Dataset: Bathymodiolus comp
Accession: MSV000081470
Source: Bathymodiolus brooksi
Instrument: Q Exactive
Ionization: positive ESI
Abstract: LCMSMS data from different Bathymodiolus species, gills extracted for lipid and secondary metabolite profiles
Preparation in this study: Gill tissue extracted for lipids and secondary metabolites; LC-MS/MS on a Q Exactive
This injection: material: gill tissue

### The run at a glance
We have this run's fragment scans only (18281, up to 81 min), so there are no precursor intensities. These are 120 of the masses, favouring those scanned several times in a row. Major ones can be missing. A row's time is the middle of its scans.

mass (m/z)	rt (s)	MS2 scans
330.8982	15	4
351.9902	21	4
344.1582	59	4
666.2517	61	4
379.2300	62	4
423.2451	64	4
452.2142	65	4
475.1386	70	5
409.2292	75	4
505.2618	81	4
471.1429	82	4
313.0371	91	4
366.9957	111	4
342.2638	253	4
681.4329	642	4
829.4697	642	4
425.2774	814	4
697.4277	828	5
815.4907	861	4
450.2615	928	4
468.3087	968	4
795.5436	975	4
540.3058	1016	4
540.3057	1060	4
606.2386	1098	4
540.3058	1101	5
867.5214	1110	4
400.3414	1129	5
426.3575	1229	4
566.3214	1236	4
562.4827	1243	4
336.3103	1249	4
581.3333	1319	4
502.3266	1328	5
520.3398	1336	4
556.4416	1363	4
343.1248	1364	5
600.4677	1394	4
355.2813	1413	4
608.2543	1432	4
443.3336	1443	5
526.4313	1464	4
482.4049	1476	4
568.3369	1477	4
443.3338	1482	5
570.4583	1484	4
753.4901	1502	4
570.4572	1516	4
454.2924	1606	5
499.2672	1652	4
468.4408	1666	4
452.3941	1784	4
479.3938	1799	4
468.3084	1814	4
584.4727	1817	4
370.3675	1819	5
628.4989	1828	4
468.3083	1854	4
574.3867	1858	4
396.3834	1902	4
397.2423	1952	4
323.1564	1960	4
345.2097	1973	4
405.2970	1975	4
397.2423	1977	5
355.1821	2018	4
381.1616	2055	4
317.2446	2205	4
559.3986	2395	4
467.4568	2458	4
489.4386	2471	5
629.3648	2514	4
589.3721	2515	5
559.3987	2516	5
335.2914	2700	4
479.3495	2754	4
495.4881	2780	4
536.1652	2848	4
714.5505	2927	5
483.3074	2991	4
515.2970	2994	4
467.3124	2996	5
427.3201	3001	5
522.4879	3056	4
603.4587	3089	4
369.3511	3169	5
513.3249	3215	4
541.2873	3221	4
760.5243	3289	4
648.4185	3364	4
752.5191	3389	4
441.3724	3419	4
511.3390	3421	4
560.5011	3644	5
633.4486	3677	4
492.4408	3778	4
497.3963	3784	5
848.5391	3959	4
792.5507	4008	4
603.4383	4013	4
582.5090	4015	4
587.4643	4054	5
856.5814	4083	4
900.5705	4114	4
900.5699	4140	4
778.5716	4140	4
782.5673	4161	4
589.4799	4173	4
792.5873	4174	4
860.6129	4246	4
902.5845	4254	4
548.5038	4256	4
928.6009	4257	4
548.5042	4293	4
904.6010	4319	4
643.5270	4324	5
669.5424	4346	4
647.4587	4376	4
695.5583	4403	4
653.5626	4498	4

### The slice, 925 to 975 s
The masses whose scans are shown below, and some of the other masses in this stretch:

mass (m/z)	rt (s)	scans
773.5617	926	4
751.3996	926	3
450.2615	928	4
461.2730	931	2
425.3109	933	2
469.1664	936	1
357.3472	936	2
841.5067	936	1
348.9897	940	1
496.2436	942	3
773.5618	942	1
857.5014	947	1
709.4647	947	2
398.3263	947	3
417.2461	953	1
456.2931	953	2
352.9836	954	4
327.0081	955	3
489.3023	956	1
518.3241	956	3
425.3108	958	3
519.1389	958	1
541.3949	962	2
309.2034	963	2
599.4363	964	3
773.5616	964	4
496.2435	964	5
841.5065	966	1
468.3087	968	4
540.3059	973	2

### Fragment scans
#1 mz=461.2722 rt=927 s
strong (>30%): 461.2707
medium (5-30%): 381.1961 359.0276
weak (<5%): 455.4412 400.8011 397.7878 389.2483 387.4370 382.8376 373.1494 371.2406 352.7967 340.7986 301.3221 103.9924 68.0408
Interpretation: Reads as siloxane background ion. This scan alone may not settle the call. (p = 0.93)

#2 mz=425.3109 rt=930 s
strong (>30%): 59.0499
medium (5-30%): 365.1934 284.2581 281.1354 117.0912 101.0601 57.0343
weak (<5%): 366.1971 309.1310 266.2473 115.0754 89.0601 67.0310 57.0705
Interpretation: [M+H]+ of C21H44O8; probably PPG (7), CC(O)COC(C)COC(C)COC(C)COC(C)COC(C)COC(C)CO or a near isomer. (p = 0.89). Likely class: Organooxygen compounds.
Structure candidates for C21H44O8 [M+H]+, most likely first: PPG (7), CC(O)COC(C)COC(C)COC(C)COC(C)COC(C)COC(C)CO: 31%; OCCCOCCCOCCCOCCCOCCCOCCCOCCCO: 3%; none of these: 66%
Annotated peaks: 117.0912 C6H13O2+; 101.0601 C5H9O2+; 59.0499 C3H7O+; 57.0343 C3H5O+

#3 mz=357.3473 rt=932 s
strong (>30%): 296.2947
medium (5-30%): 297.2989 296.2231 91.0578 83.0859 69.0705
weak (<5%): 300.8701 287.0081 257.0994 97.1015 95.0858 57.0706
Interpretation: Tentative composition C21H45N2O2+. (p = 0.65).
Structure candidates for C21H44N2O2 [M+H]+, most likely first: 3-(hexadecanoylamino)-N,N-dimethylpropan-1-amine oxide, CCCCCCCCCCCCCCCC(=O)NCCC[N+](C)(C)[O-]: 25%; none of these: 75%
Annotated peaks: 296.2947 C19H38NO+ (C2H7NO lost); 97.1015 C7H13+; 83.0859 C6H11+; 69.0705 C5H9+

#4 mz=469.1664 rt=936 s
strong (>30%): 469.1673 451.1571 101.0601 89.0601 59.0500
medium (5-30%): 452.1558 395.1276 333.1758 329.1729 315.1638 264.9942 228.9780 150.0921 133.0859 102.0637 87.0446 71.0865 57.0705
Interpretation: Neutral losses: H2O to 451.1571. Low-mass fragments fit 150.0921 C9H12NO+, 133.0859 C6H13O3+, 101.0601 C5H9O2+, 89.0601 C4H9O2+, 87.0446 C4H7O2+, 57.0705 C4H9+. Commonly read as 89.0601 (polyethylene glycol unit), though other structures fit.

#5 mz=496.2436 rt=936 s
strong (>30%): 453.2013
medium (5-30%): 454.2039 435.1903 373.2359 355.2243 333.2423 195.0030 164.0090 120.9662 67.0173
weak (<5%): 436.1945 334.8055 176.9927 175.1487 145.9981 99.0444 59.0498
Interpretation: Likely formula C23H40NO7P ([M+Na]+, ion C23H40NNaO7P+). (p = 0.98). Likely class: Glycerophospholipids.
Annotated peaks: 453.2013 C21H35NaO7P+ (C2H5N lost); 355.2243 C21H32NaO3+; 333.2423 C21H33O3+; 195.0030 C3H9NaO6P+; 176.9927 C3H7NaO5P+; 164.0090 C2H8NNaO4P+; 99.0444 C5H7O2+; 67.0173 C4H3O+; 59.0498 C3H7O+

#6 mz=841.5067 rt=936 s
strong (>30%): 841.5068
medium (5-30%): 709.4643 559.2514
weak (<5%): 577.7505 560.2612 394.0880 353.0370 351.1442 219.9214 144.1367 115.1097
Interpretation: Likely formula C46H74O12 ([M+Na]+, ion C46H74NaO12+). (p = 0.91). Likely class: Steroids and steroid derivatives.
Annotated peaks: 841.5068 precursor; 559.2514 C28H40NaO10+; 351.1442 C18H23O7+

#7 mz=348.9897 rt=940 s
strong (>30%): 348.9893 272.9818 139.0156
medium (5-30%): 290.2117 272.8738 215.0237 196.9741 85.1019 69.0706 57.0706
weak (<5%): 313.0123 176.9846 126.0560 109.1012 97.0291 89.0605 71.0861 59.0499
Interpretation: Composition C9H18Cl3NaO4P+; not identified further.

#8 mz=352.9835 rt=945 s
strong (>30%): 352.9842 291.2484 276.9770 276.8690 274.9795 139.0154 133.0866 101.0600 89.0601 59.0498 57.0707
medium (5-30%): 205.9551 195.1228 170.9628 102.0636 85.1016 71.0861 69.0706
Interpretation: Low-mass fragments fit 133.0866 C6H13O3+, 101.0600 C5H9O2+, 89.0601 C4H9O2+, 85.1016 C6H13+, 71.0861 C5H11+, 59.0498 C3H7O+. Commonly read as 133.0866 (polyethylene glycol unit), 89.0601 (polyethylene glycol unit), though other structures fit.

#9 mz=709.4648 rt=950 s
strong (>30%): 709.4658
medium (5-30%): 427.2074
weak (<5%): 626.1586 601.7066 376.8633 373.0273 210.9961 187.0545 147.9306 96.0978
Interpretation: Tentative composition C41H66NaO8+. This scan alone may not settle the call.

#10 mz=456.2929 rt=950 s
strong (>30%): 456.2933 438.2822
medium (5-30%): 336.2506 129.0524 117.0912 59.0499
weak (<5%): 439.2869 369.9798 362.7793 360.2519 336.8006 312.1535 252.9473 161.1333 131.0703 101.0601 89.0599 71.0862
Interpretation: Tentative composition C22H43NNaO7+. (p = 0.51).
Annotated peaks: 456.2933 precursor; 161.1333 C12H17+; 131.0703 C6H11O3+; 129.0524 C4H10NaO3+; 117.0912 C6H13O2+; 101.0601 C5H9O2+; 89.0599 C4H9O2+; 71.0862 C5H11+; 59.0499 C3H7O+

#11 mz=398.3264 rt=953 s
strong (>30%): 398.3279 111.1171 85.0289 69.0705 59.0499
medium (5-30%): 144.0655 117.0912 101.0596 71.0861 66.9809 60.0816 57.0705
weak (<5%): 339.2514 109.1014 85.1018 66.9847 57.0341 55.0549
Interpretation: Composition C23H44NO4+; not identified further. (p = 1.00). Likely class: Fatty Acyls.
Annotated peaks: 398.3279 precursor; 144.0655 C6H10NO3+; 117.0912 C6H13O2+; 111.1171 C8H15+; 109.1014 C8H13+; 101.0596 C5H9O2+; 85.0289 C4H5O2+; 71.0861 C5H11+; 69.0705 C5H9+; 60.0816 C3H10N+; 59.0499 C3H7O+; 57.0705 C4H9+; 57.0341 C3H5O+

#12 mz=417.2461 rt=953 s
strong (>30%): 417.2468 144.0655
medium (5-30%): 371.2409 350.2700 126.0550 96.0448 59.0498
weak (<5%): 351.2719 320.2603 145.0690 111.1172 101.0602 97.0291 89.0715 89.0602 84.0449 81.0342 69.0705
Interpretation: Formula candidates: C17H33N6O6+, score 0.19. Neutral losses: CH2O2 to 371.2409. Low-mass fragments fit 144.0655 C6H10NO3+, 126.0550 C6H8NO2+, 111.1172 C8H15+, 101.0602 C5H9O2+, 96.0448 C5H6NO+, 89.0715 C3H9N2O+, 84.0449 C4H6NO+, 69.0705 C5H9+, 59.0498 C3H7O+.

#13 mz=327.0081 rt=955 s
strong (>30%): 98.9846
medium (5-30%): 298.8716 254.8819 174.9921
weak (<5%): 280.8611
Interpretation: Tentative composition C9H19Cl3O4P+.

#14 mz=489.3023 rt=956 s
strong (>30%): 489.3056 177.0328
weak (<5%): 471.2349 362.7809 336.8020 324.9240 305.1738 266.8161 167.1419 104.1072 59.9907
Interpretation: Composition C23H46NaO9+; not identified further. This ion alone may not settle the call.

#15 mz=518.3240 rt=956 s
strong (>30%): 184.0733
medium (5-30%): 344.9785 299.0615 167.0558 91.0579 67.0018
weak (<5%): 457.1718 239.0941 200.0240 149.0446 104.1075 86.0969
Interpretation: Fragments are those of a lysophosphatidylcholine. Mass fits LPC 18:3, C26H48NO7P, as [M+H]+.
Annotated peaks: 184.0733 C5H15NO4P+; 86.0969 C5H12N+

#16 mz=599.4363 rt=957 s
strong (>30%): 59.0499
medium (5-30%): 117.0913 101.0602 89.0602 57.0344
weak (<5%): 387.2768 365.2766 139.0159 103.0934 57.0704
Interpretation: Tentatively CC(O)COC(C)COC(C)COC(C)COC(C)COCC(C)OCC(C)OCC(C)OCC(C)OCC(C)O or a related isomer (C30H62O11, [M+H]+). (p = 0.52). Likely class: Organooxygen compounds.
Annotated peaks: 117.0913 C6H13O2+; 101.0602 C5H9O2+; 89.0602 C4H9O2+; 59.0499 C3H7O+; 57.0704 C4H9+; 57.0344 C3H5O+

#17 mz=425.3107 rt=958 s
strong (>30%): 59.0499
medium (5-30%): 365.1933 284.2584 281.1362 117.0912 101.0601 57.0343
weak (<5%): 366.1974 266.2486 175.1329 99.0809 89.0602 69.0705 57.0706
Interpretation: [M+H]+ of C21H44O8, probably PPG (7), CC(O)COC(C)COC(C)COC(C)COC(C)COC(C)COC(C)CO. (p = 0.70). Likely class: Organooxygen compounds.
Structure candidates for C21H44O8 [M+H]+, most likely first: PPG (7), CC(O)COC(C)COC(C)COC(C)COC(C)COC(C)COC(C)CO: 70%; none of these: 30%
Annotated peaks: 117.0912 C6H13O2+; 101.0601 C5H9O2+; 59.0499 C3H7O+; 57.0343 C3H5O+

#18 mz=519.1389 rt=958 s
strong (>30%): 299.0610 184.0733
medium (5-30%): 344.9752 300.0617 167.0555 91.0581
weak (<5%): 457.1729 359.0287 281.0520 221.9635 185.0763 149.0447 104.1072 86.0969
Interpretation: Reads as metal adduct ion. (p = 0.97)

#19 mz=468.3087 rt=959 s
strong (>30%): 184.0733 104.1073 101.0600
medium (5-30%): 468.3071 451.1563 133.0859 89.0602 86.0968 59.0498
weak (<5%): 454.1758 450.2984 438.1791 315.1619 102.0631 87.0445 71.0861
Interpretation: [M+H]+ of LPC 14:0, C22H46NO7P (rule-based lipid annotation).
Annotated peaks: 468.3071 precursor; 184.0733 C5H15NO4P+; 133.0859 C6H13O3+; 104.1073 C5H14NO+; 101.0600 C5H9O2+; 89.0602 C4H9O2+; 86.0968 C5H12N+; 59.0498 C3H7O+

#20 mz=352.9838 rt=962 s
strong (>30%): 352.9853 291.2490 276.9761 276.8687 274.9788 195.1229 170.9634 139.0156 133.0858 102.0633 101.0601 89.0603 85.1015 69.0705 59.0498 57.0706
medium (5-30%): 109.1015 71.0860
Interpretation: Low-mass fragments fit 133.0858 C6H13O3+, 109.1015 C8H13+, 101.0601 C5H9O2+, 89.0603 C4H9O2+, 85.1015 C6H13+, 71.0860 C5H11+, 69.0705 C5H9+, 59.0498 C3H7O+. Commonly read as 133.0858 (polyethylene glycol unit), 89.0603 (polyethylene glycol unit), though other structures fit.

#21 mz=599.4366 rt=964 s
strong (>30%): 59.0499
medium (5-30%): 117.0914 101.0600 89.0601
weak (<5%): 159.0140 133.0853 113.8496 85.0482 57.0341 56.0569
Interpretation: Tentatively CC(O)COC(C)COC(C)COC(C)COC(C)COCC(C)OCC(C)OCC(C)OCC(C)OCC(C)O or a related isomer (C30H62O11, [M+H]+). (p = 0.52). Likely class: Organooxygen compounds.
Annotated peaks: 117.0914 C6H13O2+; 101.0600 C5H9O2+; 89.0601 C4H9O2+; 59.0499 C3H7O+; 57.0341 C3H5O+

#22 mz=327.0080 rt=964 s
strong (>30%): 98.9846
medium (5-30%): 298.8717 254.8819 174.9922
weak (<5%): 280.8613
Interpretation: Tentative composition C9H19Cl3O4P+.

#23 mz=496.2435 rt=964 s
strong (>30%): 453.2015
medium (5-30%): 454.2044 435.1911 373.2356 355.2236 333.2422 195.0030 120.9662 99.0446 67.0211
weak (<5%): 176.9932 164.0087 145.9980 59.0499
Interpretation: Likely formula C23H40NO7P ([M+Na]+, ion C23H40NNaO7P+). (p = 0.98). Likely class: Glycerophospholipids.
Annotated peaks: 453.2015 C21H35NaO7P+ (C2H5N lost); 435.1911 C21H33NaO6P+ (C2H7NO lost); 195.0030 C3H9NaO6P+; 164.0087 C2H8NNaO4P+; 99.0446 C5H7O2+

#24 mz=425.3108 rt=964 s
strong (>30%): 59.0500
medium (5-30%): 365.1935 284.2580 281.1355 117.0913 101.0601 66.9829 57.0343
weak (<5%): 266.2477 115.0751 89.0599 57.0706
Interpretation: [M+H]+ of C21H44O8, probably PPG (7), CC(O)COC(C)COC(C)COC(C)COC(C)COC(C)COC(C)CO. (p = 0.70). Likely class: Organooxygen compounds.
Structure candidates for C21H44O8 [M+H]+, most likely first: PPG (7), CC(O)COC(C)COC(C)COC(C)COC(C)COC(C)COC(C)CO: 70%; none of these: 30%
Annotated peaks: 117.0913 C6H13O2+; 101.0601 C5H9O2+; 59.0500 C3H7O+; 57.0343 C3H5O+

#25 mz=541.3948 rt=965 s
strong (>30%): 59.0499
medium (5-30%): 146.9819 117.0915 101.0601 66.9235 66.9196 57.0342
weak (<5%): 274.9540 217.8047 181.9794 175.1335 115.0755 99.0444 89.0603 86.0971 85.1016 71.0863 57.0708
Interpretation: Tentatively PPG (9), CC(O)COC(C)COC(C)COC(C)COC(C)COC(C)COC(C)COC(C)COC(C)CO (C27H56O10, [M+H]+). (p = 0.69). Likely class: Organooxygen compounds.
Structure candidates for C27H56O10 [M+H]+, most likely first: PPG (9), CC(O)COC(C)COC(C)COC(C)COC(C)COC(C)COC(C)COC(C)COC(C)CO: 69%; none of these: 31%
Annotated peaks: 117.0915 C6H13O2+; 101.0601 C5H9O2+; 89.0603 C4H9O2+; 59.0499 C3H7O+; 57.0342 C3H5O+

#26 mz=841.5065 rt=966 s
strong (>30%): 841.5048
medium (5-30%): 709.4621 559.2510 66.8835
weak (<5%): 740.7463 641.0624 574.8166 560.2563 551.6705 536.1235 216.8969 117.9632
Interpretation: Composition C46H74NaO12+; not identified further. This scan alone may not settle the call.

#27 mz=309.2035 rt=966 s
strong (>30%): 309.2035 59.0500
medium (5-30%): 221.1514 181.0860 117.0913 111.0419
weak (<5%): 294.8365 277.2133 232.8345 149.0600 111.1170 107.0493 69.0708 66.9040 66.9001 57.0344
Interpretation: Tentatively 2,2,4-Trimethyl-1,3-pentadienol diisobutyrate, CC(C)C(=O)OCC(C)(C)C(OC(=O)C(C)C)C(C)C (C16H30O4, [M+Na]+). (p = 0.52).
Structure candidates for C16H30O4 [M+Na]+, most likely first: 2,2,4-Trimethyl-1,3-pentadienol diisobutyrate, CC(C)C(=O)OCC(C)(C)C(OC(=O)C(C)C)C(C)C: 52%; none of these: 48%
Annotated peaks: 309.2035 precursor; 221.1514 C12H22NaO2+ (C4H8O2 lost); 117.0913 C6H13O2+; 111.1170 C8H15+; 111.0419 C4H8NaO2+; 107.0493 C7H7O+; 59.0500 C3H7O+; 57.0344 C3H5O+

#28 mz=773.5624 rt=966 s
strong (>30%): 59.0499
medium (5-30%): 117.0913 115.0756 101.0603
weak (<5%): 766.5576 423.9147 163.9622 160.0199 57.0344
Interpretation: [M+H]+ of C39H80O14, probably CC(O)COC(C)COC(C)COC(C)COC(C)COC(C)COC(C)COC(C)COC(C)COC(C)COC(C)COC(C)COC(C)CO. (p = 0.77). Likely class: Organooxygen compounds.
Structure candidates for C39H80O14 [M+H]+, most likely first: CC(O)COC(C)COC(C)COC(C)COC(C)COC(C)COC(C)COC(C)COC(C)COC(C)COC(C)COC(C)COC(C)CO: 77%; none of these: 23%
Annotated peaks: 117.0913 C6H13O2+; 115.0756 C6H11O2+; 101.0603 C5H9O2+; 59.0499 C3H7O+; 57.0344 C3H5O+

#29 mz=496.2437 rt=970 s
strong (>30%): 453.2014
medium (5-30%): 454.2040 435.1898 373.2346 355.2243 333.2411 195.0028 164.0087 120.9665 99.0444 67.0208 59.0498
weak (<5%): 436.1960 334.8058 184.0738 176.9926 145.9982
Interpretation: Likely formula C23H40NO7P ([M+Na]+, ion C23H40NNaO7P+). (p = 0.98). Likely class: Glycerophospholipids.
Annotated peaks: 453.2014 C21H35NaO7P+ (C2H5N lost); 355.2243 C21H32NaO3+; 333.2411 C19H34NaO3+; 195.0028 C3H9NaO6P+; 164.0087 C2H8NNaO4P+; 99.0444 C5H7O2+; 59.0498 C3H7O+

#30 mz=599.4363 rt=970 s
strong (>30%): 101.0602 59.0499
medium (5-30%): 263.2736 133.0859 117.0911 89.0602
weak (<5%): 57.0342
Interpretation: Tentatively CC(O)COC(C)COC(C)COC(C)COC(C)COCC(C)OCC(C)OCC(C)OCC(C)OCC(C)O or a related isomer (C30H62O11, [M+H]+). (p = 0.52). Likely class: Organooxygen compounds.
Annotated peaks: 263.2736 C19H35+; 133.0859 C6H13O3+; 117.0911 C6H13O2+; 101.0602 C5H9O2+; 89.0602 C4H9O2+; 59.0499 C3H7O+; 57.0342 C3H5O+

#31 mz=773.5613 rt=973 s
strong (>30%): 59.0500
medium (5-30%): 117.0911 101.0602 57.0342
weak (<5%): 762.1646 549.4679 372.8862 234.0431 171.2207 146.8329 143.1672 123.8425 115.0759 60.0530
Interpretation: [M+H]+ of C39H80O14, probably CC(O)COC(C)COC(C)COC(C)COC(C)COC(C)COC(C)COC(C)COC(C)COC(C)COC(C)COC(C)COC(C)CO. (p = 0.77). Likely class: Organooxygen compounds.
Structure candidates for C39H80O14 [M+H]+, most likely first: CC(O)COC(C)COC(C)COC(C)COC(C)COC(C)COC(C)COC(C)COC(C)COC(C)COC(C)COC(C)COC(C)CO: 77%; none of these: 23%
Annotated peaks: 117.0911 C6H13O2+; 115.0759 C6H11O2+; 101.0602 C5H9O2+; 59.0500 C3H7O+; 57.0342 C3H5O+

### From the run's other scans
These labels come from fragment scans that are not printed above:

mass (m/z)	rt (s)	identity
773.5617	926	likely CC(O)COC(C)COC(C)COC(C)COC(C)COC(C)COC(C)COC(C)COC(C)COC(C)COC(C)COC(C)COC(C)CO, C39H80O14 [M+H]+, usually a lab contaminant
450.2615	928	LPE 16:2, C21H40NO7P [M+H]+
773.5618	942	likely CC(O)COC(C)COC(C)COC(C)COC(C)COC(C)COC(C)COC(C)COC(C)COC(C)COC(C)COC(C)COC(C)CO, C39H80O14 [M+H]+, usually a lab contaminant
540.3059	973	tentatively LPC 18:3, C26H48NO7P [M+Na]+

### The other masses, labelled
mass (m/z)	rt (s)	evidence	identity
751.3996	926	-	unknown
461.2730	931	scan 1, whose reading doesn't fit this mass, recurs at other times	unknown (perhaps background, or a peak's tail)
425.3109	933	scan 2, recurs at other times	likely PPG (7) or an isomer, C21H44O8 [M+H]+, usually a lab contaminant (perhaps background, or a peak's tail)
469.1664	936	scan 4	unknown
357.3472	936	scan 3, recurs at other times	tentatively C21H45N2O2+ (perhaps background, or a peak's tail)
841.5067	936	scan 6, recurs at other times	probably C46H74O12 [M+Na]+ (perhaps background, or a peak's tail)
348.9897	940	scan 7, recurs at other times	probably C9H18Cl3NaO4P+ (perhaps background, or a peak's tail)
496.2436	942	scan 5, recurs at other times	probably C23H40NO7P [M+Na]+ (perhaps background, or a peak's tail)
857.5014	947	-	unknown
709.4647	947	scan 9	tentatively C41H66NaO8+
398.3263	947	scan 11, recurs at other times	C23H44NO4+ (perhaps background, or a peak's tail)
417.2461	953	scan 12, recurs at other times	unknown (perhaps background, or a peak's tail)
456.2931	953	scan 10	tentatively C22H43NNaO7+
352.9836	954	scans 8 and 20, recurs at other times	unknown (perhaps background, or a peak's tail)
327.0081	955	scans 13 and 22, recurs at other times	tentatively C9H19Cl3O4P+ (perhaps background, or a peak's tail)
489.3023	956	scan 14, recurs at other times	probably C23H46NaO9+ (perhaps background, or a peak's tail)
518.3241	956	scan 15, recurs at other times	LPC 18:3, C26H48NO7P [M+H]+ (perhaps background, or a peak's tail)
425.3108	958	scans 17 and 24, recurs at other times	likely PPG (7), C21H44O8 [M+H]+, usually a lab contaminant (perhaps background, or a peak's tail)
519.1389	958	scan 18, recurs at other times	probably a metal adduct ion (perhaps background, or a peak's tail)
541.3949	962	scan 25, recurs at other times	tentatively PPG (9), C27H56O10 [M+H]+, usually a lab contaminant (perhaps background, or a peak's tail)
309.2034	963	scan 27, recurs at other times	tentatively 2,2,4-Trimethyl-1,3-pentadienol diisobutyrate, C16H30O4 [M+Na]+, usually a lab contaminant (perhaps background, or a peak's tail)
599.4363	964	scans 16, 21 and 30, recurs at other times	tentatively CC(O)COC(C)COC(C)COC(C)COC(C)COCC(C)OCC(C)OCC(C)OCC(C)OCC(C)O or an isomer, C30H62O11 [M+H]+, usually a lab contaminant (perhaps background, or a peak's tail)
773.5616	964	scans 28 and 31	likely CC(O)COC(C)COC(C)COC(C)COC(C)COC(C)COC(C)COC(C)COC(C)COC(C)COC(C)COC(C)COC(C)CO, C39H80O14 [M+H]+, usually a lab contaminant
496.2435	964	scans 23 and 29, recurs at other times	probably C23H40NO7P [M+Na]+ (perhaps background, or a peak's tail)
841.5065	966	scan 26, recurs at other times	probably C46H74NaO12+ (perhaps background, or a peak's tail)
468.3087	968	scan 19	LPC 14:0, C22H46NO7P [M+H]+